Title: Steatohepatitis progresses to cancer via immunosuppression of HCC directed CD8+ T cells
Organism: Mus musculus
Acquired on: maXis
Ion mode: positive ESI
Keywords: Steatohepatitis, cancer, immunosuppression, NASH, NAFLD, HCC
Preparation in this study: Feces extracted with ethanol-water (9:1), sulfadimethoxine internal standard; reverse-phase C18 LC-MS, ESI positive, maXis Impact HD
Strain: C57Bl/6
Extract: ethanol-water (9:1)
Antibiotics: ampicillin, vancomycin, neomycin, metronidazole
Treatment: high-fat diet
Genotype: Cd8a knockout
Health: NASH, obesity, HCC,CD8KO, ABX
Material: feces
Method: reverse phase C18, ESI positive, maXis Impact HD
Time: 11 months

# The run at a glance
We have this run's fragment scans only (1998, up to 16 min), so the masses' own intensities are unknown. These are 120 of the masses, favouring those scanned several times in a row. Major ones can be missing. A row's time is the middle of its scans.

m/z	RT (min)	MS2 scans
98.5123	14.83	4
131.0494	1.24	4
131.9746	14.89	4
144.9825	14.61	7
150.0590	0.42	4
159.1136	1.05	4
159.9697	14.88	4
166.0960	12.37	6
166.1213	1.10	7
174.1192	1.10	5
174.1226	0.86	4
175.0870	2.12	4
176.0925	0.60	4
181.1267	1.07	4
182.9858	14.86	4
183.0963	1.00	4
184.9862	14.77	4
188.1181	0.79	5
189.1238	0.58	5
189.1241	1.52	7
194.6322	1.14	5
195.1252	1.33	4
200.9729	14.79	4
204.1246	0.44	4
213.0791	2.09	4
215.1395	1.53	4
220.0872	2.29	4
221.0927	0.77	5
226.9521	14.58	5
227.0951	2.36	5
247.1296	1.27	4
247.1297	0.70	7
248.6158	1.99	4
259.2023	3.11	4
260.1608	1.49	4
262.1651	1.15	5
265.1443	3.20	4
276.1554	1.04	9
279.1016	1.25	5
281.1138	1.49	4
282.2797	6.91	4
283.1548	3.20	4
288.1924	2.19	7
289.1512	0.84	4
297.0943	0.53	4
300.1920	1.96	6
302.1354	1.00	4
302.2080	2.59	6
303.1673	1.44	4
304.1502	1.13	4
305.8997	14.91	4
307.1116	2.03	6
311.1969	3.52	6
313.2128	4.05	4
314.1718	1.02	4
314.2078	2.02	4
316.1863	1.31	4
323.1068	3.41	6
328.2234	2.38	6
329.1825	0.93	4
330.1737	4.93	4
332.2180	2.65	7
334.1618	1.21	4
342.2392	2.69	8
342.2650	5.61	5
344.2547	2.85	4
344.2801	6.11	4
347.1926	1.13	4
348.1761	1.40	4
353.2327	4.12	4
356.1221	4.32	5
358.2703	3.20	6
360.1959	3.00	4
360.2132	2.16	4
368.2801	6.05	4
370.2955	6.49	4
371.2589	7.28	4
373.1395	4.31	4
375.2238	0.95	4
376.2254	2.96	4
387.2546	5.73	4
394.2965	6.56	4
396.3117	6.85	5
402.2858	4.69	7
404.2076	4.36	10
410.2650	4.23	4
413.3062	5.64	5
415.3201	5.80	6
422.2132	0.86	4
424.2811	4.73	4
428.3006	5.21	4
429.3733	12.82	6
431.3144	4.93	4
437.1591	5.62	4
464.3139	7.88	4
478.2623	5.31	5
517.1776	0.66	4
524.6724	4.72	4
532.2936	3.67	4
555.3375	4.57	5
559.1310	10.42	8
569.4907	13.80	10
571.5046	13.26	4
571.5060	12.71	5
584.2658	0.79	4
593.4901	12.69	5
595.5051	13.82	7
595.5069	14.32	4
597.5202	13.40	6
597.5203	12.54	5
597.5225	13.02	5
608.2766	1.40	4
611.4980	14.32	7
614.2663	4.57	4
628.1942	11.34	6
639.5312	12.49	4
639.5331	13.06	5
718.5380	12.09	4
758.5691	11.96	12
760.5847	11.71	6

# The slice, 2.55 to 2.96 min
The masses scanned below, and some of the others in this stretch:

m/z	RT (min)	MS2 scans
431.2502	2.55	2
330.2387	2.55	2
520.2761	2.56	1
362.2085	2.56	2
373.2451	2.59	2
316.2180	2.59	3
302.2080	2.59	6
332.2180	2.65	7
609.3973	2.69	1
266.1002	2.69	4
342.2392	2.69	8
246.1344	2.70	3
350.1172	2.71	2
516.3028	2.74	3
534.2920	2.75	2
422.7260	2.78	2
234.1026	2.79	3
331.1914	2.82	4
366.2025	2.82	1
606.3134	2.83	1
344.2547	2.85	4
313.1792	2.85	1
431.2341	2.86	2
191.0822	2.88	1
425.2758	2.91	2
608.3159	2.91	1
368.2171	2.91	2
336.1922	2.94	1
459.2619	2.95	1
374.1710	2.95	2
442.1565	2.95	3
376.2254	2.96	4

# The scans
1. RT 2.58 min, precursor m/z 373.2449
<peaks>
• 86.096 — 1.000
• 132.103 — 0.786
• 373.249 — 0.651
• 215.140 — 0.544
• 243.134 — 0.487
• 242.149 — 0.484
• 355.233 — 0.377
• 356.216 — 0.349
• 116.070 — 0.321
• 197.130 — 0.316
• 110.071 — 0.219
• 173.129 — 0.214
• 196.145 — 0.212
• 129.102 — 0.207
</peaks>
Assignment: Losses from the precursor: NH3 to 356.216, H2O to 355.233. Ranked ion formulas (unconfirmed): C17H33N4O5+, score 0.79; C20H34N2NaO3+, score 0.08. The first would be C17H32N4O5 as [M+H]+. If C17H33N4O5+: assigned ions: 355.233 C17H31N4O4+, 243.134 C11H19N2O4+, 242.149 C11H20N3O3+, 215.140 C10H19N2O3+, 132.103 C6H14NO2+, 86.096 C5H12N+.

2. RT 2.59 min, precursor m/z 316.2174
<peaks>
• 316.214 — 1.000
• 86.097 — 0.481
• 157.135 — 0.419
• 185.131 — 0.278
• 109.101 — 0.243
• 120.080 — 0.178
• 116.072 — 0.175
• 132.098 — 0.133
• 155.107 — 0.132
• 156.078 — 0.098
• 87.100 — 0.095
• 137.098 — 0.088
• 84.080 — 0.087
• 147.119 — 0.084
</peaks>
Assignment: By mass alone: 157.135 C8H17N2O+, 116.072 C5H10NO2+, 109.101 C8H13+, 86.097 C5H12N+, 84.080 C5H10N+. Often a marker: 86.097 (leucine or isoleucine immonium), 84.080 (lysine or pipecolate immonium); isomers are possible.

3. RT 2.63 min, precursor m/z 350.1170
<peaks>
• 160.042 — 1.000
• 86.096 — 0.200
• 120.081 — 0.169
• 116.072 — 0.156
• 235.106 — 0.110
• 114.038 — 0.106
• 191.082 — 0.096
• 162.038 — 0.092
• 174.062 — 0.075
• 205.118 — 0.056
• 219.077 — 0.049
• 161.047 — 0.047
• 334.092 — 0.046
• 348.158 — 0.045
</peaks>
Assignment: Assigned product ions: 235.106 C12H15N2O3+, 160.042 C6H10NO2S+, 120.081 C8H10N+, 116.072 C5H10NO2+, 114.038 C5H8NS+, 86.096 C5H12N+. [M+H]+ of C16H19N3O4S; a weak lead is Ampicillin, CC1(C)SC2C(NC(=O)C(N)c3ccccc3)C(=O)N2C1C(=O)O or something close to it.

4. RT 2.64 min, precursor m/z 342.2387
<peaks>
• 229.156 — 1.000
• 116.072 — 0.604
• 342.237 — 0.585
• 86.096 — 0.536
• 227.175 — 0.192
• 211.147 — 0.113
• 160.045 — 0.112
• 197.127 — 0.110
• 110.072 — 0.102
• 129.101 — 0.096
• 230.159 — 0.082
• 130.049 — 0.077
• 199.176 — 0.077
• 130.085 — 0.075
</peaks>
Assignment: Fragment formulas: 227.175 C12H23N2O2+, 116.072 C5H10NO2+, 86.096 C5H12N+. Likely formula C17H31N3O4 ([M+H]+, ion C17H32N3O4+).

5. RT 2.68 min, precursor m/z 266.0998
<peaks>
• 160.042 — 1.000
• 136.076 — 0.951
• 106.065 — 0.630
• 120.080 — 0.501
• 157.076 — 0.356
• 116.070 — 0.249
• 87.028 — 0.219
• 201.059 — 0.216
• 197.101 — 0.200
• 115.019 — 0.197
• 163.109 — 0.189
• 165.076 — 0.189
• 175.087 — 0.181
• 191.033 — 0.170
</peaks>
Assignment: Ion formula probably C11H17NNaO5+. This ion alone may not settle the call.

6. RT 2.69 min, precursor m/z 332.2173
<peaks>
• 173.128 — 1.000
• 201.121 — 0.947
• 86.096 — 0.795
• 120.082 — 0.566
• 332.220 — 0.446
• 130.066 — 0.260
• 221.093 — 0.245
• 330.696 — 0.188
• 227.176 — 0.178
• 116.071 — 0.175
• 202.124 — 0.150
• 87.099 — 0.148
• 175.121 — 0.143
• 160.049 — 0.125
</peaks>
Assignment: Likely formula C15H29N3O5 ([M+H]+, ion C15H30N3O5+). A better scan would help confirm this.

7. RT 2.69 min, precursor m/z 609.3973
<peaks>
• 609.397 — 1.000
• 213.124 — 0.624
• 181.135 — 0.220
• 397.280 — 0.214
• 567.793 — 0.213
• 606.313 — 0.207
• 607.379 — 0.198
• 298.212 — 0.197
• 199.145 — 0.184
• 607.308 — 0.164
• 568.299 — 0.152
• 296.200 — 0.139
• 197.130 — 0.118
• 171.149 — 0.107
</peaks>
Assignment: Assigned product ions: 298.212 C15H28N3O3+, 213.124 C10H17N2O3+, 199.145 C10H19N2O2+, 181.135 C10H17N2O+. Likely formula C30H52N6O7 ([M+H]+, ion C30H53N6O7+).

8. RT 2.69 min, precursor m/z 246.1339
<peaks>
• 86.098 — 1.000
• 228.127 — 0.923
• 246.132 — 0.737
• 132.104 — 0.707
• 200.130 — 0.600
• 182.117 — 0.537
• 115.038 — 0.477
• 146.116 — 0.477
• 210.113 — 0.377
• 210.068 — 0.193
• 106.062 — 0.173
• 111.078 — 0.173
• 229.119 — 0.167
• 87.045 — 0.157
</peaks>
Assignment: Fragments: 200.130 C10H18NO3+, 182.117 C10H16NO2+, 132.104 C6H14NO2+, 86.098 C5H12N+. Likely formula C11H19NO5 ([M+H]+, ion C11H20NO5+).
Ranked candidates for C11H19NO5 [M+H]+:
  2-(4-carboxybutanoylamino)-3-methylpentanoic acid, CCC(C)C(NC(=O)CCCC(=O)O)C(=O)O, p=0.10
  2-(4-carboxybutanoylamino)-4-methylpentanoic acid, CC(C)CC(NC(=O)CCCC(=O)O)C(=O)O, p=0.06
  none of these, p=0.84

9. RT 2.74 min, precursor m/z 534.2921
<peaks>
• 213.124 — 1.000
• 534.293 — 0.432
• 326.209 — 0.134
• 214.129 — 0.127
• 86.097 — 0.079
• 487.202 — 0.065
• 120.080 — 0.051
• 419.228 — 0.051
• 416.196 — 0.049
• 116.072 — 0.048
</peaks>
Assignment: Fragment formulas: 213.124 C10H17N2O3+, 86.097 C5H12N+. Likely formula C26H39N5O7 ([M+H]+, ion C26H40N5O7+). Likely class: Polypeptides.

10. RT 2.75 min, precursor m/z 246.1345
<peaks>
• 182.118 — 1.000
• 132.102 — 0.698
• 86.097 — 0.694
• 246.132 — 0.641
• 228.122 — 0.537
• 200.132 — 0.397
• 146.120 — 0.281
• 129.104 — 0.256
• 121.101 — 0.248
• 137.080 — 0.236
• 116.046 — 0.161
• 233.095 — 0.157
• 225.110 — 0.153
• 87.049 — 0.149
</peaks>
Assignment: Losses from the precursor: H2O to 228.122, CH2O2 + H2O to 182.118. Assigned product ions: 182.118 C10H16NO2+, 132.102 C6H14NO2+. Likely formula C11H19NO5 ([M+H]+, ion C11H20NO5+).
Ranked candidates for C11H19NO5 [M+H]+:
  2-(4-carboxybutanoylamino)-4-methylpentanoic acid, CC(C)CC(NC(=O)CCCC(=O)O)C(=O)O, p=0.06
  CC(C)CC(NC(=O)C(C)CC(=O)O)C(=O)O, p=0.06
  none of these, p=0.88

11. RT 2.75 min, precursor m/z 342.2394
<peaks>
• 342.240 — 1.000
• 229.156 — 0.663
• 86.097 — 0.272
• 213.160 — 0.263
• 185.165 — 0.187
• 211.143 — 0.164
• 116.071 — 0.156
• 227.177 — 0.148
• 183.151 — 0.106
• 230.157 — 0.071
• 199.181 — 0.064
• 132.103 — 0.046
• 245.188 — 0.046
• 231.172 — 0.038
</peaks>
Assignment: Fragment formulas: 229.156 C11H21N2O3+, 213.160 C11H21N2O2+, 185.165 C10H21N2O+, 86.097 C5H12N+. [M+H]+ of C17H31N3O4; a weak lead is diprotin A, CCC(C)C(N)C(=O)N1CCCC1C(=O)NC(C(=O)O)C(C)CC or something close to it. Likely class: Carboxylic acids and derivatives.
Ranked candidates for C17H31N3O4 [M+H]+:
  diprotin A, CCC(C)C(N)C(=O)N1CCCC1C(=O)NC(C(=O)O)C(C)CC, p=0.16
  none of these, p=0.84

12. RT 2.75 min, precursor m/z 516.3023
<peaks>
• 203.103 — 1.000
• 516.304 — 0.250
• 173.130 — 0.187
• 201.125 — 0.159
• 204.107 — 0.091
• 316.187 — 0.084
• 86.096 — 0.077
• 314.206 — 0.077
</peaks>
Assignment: Assigned ions: 316.187 C14H26N3O5+, 203.103 C8H15N2O4+, 173.130 C8H17N2O2+, 86.096 C5H12N+. Likely formula C23H41N5O8 ([M+H]+, ion C23H42N5O8+).

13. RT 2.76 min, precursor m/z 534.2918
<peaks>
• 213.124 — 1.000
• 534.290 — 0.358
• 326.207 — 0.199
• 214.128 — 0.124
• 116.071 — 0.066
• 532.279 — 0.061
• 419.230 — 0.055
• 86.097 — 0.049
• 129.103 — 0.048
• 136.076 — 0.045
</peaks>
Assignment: Fragments: 326.207 C16H28N3O4+, 213.124 C10H17N2O3+. Likely formula C26H39N5O7 ([M+H]+, ion C26H40N5O7+). Likely class: Polypeptides.

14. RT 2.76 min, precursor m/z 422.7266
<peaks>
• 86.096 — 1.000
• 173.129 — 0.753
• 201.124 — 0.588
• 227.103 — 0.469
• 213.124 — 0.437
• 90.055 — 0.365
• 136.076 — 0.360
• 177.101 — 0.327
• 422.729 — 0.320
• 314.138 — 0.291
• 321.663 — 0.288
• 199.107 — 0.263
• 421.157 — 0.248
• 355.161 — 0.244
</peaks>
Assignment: By mass alone: 90.055 C3H8NO2+, 86.096 C5H12N+. Often a marker: 86.096 (leucine or isoleucine immonium); isomers are possible.

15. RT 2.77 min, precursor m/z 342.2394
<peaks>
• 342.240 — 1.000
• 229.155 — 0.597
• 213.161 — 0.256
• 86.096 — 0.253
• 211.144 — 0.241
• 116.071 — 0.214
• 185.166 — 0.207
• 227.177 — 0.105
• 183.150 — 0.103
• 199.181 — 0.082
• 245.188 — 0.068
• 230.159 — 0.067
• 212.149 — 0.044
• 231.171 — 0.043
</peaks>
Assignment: Peaks explained: 229.155 C11H21N2O3+, 211.144 C11H19N2O2+, 86.096 C5H12N+. [M+H]+ of C17H31N3O4; a weak lead is diprotin A, CCC(C)C(N)C(=O)N1CCCC1C(=O)NC(C(=O)O)C(C)CC or something close to it.
Ranked candidates for C17H31N3O4 [M+H]+:
  diprotin A, CCC(C)C(N)C(=O)N1CCCC1C(=O)NC(C(=O)O)C(C)CC, p=0.16
  none of these, p=0.84

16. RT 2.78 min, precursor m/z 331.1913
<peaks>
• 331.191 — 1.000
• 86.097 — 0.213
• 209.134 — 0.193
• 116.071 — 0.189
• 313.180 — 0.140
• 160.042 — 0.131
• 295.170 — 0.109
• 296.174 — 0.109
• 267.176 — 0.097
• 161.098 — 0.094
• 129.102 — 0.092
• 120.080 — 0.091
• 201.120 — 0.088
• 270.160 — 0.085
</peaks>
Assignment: Losses from the precursor: H2O to 313.180, 2 H2O to 295.170, CH2O2 + H2O to 267.176. By mass alone: 116.071 C5H10NO2+, 86.097 C5H12N+. Often a marker: 86.097 (leucine or isoleucine immonium); isomers are possible.

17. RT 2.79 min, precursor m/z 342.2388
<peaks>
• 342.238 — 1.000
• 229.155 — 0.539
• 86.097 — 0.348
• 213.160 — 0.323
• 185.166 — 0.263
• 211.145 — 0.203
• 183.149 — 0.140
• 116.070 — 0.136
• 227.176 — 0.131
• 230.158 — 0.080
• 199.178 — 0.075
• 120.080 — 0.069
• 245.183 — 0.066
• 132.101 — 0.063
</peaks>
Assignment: [M+H]+ of C17H31N3O4; a weak lead is diprotin A, CCC(C)C(N)C(=O)N1CCCC1C(=O)NC(C(=O)O)C(C)CC or something close to it.
Ranked candidates for C17H31N3O4 [M+H]+:
  diprotin A, CCC(C)C(N)C(=O)N1CCCC1C(=O)NC(C(=O)O)C(C)CC, p=0.15
  none of these, p=0.85

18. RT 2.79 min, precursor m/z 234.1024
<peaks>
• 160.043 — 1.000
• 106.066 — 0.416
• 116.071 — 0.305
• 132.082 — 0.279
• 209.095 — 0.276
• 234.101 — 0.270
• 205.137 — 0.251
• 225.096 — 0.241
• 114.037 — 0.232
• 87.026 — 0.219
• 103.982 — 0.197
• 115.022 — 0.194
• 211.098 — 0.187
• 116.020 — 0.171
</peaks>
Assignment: By mass alone: 116.071 C5H10NO2+.

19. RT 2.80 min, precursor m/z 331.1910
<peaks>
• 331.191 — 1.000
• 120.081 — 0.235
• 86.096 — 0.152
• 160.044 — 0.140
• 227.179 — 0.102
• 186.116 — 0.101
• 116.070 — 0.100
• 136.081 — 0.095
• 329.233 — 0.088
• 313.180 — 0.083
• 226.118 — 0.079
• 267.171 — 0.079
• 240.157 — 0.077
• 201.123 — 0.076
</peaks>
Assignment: Losses from the precursor: H2O to 313.180. By mass alone: 116.070 C5H10NO2+, 86.096 C5H12N+. Often a marker: 86.096 (leucine or isoleucine immonium); isomers are possible.

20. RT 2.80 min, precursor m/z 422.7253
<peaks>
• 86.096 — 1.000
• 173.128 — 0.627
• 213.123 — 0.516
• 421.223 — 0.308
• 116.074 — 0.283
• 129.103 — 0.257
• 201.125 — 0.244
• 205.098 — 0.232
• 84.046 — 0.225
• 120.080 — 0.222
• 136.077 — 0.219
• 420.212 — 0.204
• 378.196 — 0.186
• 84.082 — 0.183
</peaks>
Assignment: By mass alone: 86.096 C5H12N+, 84.082 C5H10N+, 84.046 C4H6NO+. Often a marker: 86.096 (leucine or isoleucine immonium), 84.082 (lysine or pipecolate immonium), 84.046 (glutamate or glutamine fragment); isomers are possible.

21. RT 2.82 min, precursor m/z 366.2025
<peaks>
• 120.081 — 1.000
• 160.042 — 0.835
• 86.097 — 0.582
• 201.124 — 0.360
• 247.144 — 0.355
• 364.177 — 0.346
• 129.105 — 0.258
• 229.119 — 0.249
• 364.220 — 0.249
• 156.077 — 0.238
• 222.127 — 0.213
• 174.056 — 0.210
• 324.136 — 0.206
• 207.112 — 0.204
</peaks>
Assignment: Likely formula C18H27N3O5 ([M+H]+, ion C18H28N3O5+). A better scan would help confirm this.
Ranked candidates for C18H27N3O5 [M+H]+:
  Ser-Phe-Leu, CC(C)CC(NC(=O)C(Cc1ccccc1)NC(=O)C(N)CO)C(=O)O, p=0.18
  Phe-Ser-Leu, CC(C)CC(NC(=O)C(CO)NC(=O)C(N)Cc1ccccc1)C(=O)O, p=0.06
  Ser-Phe-Ile, CCC(C)C(NC(=O)C(Cc1ccccc1)NC(=O)C(N)CO)C(=O)O, p=0.05
  Leu-Ser-Phe, CC(C)CC(N)C(=O)NC(CO)C(=O)NC(Cc1ccccc1)C(=O)O, p=0.05
  Ala-Tyr-Ile, CCC(C)C(NC(=O)C(Cc1ccc(O)cc1)NC(=O)C(C)N)C(=O)O, p=0.05
  none of these, p=0.61

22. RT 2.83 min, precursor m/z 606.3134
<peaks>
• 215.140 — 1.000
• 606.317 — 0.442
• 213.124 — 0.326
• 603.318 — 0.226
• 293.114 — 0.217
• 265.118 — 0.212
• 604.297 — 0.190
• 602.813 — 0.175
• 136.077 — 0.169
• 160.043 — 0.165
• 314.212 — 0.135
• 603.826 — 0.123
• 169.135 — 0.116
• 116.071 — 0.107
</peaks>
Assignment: Peaks explained: 293.114 C14H17N2O5+, 265.118 C13H17N2O4+, 215.140 C10H19N2O3+, 213.124 C10H17N2O3+. Ion formula probably C29H44N5O9+.

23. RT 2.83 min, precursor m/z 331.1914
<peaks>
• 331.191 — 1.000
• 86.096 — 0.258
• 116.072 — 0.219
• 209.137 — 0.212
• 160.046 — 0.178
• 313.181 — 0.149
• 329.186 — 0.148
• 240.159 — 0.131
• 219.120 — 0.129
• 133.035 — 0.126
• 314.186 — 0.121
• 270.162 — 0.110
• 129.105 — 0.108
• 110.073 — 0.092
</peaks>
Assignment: Losses from the precursor: H2O to 313.181. By mass alone: 116.072 C5H10NO2+, 86.096 C5H12N+. Often a marker: 86.096 (leucine or isoleucine immonium); isomers are possible.

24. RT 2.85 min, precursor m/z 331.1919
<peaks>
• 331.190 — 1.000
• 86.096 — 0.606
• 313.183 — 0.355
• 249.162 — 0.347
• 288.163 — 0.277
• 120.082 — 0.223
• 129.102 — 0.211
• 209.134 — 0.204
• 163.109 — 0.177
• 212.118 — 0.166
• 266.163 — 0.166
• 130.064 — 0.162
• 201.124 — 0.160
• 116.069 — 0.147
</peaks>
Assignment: Losses from the precursor: H2O to 313.183. By mass alone: 116.069 C5H10NO2+, 86.096 C5H12N+. Often a marker: 86.096 (leucine or isoleucine immonium); isomers are possible.

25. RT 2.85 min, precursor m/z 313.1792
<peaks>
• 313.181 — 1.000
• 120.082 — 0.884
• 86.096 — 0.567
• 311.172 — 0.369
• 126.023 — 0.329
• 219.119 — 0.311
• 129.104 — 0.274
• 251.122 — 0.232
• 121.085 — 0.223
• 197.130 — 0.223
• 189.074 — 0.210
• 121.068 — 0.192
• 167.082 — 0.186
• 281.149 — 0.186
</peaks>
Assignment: By mass alone: 86.096 C5H12N+. Often a marker: 86.096 (leucine or isoleucine immonium); isomers are possible.

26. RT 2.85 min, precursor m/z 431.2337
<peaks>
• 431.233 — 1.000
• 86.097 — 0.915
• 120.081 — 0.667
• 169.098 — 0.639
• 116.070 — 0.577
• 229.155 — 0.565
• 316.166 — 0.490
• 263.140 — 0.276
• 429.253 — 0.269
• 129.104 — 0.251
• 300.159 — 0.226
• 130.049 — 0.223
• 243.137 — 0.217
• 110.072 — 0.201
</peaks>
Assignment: Ion formula probably C22H31N4O5+. A better scan would help confirm this.

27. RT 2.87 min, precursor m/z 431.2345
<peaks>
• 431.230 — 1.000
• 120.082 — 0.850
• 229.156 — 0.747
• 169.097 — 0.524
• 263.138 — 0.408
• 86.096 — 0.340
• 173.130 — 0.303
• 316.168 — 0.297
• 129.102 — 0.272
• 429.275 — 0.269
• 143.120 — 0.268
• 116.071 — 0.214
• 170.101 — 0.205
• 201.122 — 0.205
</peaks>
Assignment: By mass alone: 116.071 C5H10NO2+, 86.096 C5H12N+. Often a marker: 86.096 (leucine or isoleucine immonium); isomers are possible.

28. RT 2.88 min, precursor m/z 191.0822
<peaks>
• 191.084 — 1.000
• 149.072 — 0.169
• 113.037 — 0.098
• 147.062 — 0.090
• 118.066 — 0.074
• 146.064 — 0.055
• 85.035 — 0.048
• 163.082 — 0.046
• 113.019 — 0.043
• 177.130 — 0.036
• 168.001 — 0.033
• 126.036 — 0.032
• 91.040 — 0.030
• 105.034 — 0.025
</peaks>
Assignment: Losses from the precursor: C2H2O to 149.072. By mass alone: 118.066 C8H8N+.

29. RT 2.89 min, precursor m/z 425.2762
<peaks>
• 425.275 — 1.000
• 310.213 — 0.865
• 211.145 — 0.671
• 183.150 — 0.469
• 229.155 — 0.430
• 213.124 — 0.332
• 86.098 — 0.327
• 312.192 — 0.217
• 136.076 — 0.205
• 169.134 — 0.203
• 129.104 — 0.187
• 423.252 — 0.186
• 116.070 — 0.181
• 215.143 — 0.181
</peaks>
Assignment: Peaks explained: 310.213 C16H28N3O3+, 229.155 C11H21N2O3+, 211.145 C11H19N2O2+, 183.150 C10H19N2O+. Ion formula probably C21H37N4O5+.

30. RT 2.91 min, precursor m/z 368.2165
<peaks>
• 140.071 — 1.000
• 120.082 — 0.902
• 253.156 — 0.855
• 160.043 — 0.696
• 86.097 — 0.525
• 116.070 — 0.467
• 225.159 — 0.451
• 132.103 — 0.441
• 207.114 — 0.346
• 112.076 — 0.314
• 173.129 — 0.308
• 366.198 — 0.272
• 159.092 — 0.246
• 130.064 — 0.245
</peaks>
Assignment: Ion formula probably C18H30N3O5+. A better scan would help confirm this.

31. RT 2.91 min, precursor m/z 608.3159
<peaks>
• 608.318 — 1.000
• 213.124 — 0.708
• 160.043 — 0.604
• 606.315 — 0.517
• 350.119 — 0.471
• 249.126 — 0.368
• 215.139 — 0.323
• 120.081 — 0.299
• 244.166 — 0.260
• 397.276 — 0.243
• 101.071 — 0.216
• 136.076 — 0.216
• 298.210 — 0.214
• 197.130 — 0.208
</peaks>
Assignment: By mass alone: 101.071 C4H9N2O+.

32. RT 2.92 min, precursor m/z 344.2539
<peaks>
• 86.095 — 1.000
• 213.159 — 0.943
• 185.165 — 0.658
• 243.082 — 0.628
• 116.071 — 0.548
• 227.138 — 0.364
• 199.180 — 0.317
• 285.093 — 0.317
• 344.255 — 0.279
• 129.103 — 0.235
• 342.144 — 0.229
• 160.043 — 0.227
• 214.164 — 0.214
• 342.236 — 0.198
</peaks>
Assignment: Likely formula C17H33N3O4 ([M+H]+, ion C17H34N3O4+). A better scan would help confirm this.
Ranked candidates for C17H33N3O4 [M+H]+:
  Ile-Val-Ile, CCC(C)C(N)C(=O)NC(C(=O)NC(C(=O)O)C(C)CC)C(C)C, p=0.15
  Leu-Val-Ile, CCC(C)C(NC(=O)C(NC(=O)C(N)CC(C)C)C(C)C)C(=O)O, p=0.06
  Leu-Val-Leu, CC(C)CC(N)C(=O)NC(C(=O)NC(CC(C)C)C(=O)O)C(C)C, p=0.04
  Val-Ile-Ile, CCC(C)C(NC(=O)C(NC(=O)C(N)C(C)C)C(C)CC)C(=O)O, p=0.04
  Ile-Val-Leu, CCC(C)C(N)C(=O)NC(C(=O)NC(CC(C)C)C(=O)O)C(C)C, p=0.04
  none of these, p=0.67

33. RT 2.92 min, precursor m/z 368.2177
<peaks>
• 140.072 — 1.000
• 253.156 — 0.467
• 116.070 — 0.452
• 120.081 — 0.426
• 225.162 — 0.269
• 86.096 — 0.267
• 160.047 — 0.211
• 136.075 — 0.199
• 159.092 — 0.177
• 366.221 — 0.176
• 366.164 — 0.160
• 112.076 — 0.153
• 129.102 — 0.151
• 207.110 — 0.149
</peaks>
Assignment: Likely formula C18H29N3O5 ([M+H]+, ion C18H30N3O5+). A better scan would help confirm this.

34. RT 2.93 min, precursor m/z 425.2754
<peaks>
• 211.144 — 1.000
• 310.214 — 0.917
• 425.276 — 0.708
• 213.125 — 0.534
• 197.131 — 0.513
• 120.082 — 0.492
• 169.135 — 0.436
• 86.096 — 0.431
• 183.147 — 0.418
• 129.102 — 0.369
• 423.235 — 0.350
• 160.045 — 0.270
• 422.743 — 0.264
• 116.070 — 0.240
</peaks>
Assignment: Peaks explained: 310.214 C16H28N3O3+, 213.125 C10H17N2O3+, 211.144 C11H19N2O2+, 197.131 C15H17+, 169.135 C9H17N2O+, 120.082 C8H10N+. Ion formula probably C21H37N4O5+.

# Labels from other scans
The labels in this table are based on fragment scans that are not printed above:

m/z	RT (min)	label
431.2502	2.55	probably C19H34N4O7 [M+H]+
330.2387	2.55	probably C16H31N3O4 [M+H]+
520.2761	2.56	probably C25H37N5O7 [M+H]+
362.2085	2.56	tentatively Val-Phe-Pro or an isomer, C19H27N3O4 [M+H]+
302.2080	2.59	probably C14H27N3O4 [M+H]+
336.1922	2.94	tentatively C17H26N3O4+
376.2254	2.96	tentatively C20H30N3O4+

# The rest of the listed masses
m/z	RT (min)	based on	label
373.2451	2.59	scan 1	unknown
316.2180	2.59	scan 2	unknown
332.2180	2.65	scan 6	probably C15H29N3O5 [M+H]+
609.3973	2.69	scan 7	probably C30H52N6O7 [M+H]+
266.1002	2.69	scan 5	tentatively C11H17NNaO5+
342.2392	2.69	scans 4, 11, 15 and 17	tentatively diprotin A or an isomer, C17H31N3O4 [M+H]+
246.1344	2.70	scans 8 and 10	probably C11H19NO5 [M+H]+
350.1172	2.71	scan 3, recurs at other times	tentatively Ampicillin or an isomer, C16H19N3O4S [M+H]+ (perhaps background, or a peak's tail)
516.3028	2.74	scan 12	probably C23H41N5O8 [M+H]+
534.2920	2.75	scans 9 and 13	probably C26H39N5O7 [M+H]+
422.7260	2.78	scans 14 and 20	unknown
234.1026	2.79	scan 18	unknown
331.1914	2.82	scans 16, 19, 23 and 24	unknown
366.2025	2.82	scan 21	probably C18H27N3O5 [M+H]+
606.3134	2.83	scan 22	tentatively C29H44N5O9+
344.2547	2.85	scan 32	probably C17H33N3O4 [M+H]+
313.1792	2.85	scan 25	unknown
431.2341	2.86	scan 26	tentatively C22H31N4O5+
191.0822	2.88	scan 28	unknown
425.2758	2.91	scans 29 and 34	tentatively C21H37N4O5+
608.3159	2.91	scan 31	unknown
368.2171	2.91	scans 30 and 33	probably C18H29N3O5 [M+H]+
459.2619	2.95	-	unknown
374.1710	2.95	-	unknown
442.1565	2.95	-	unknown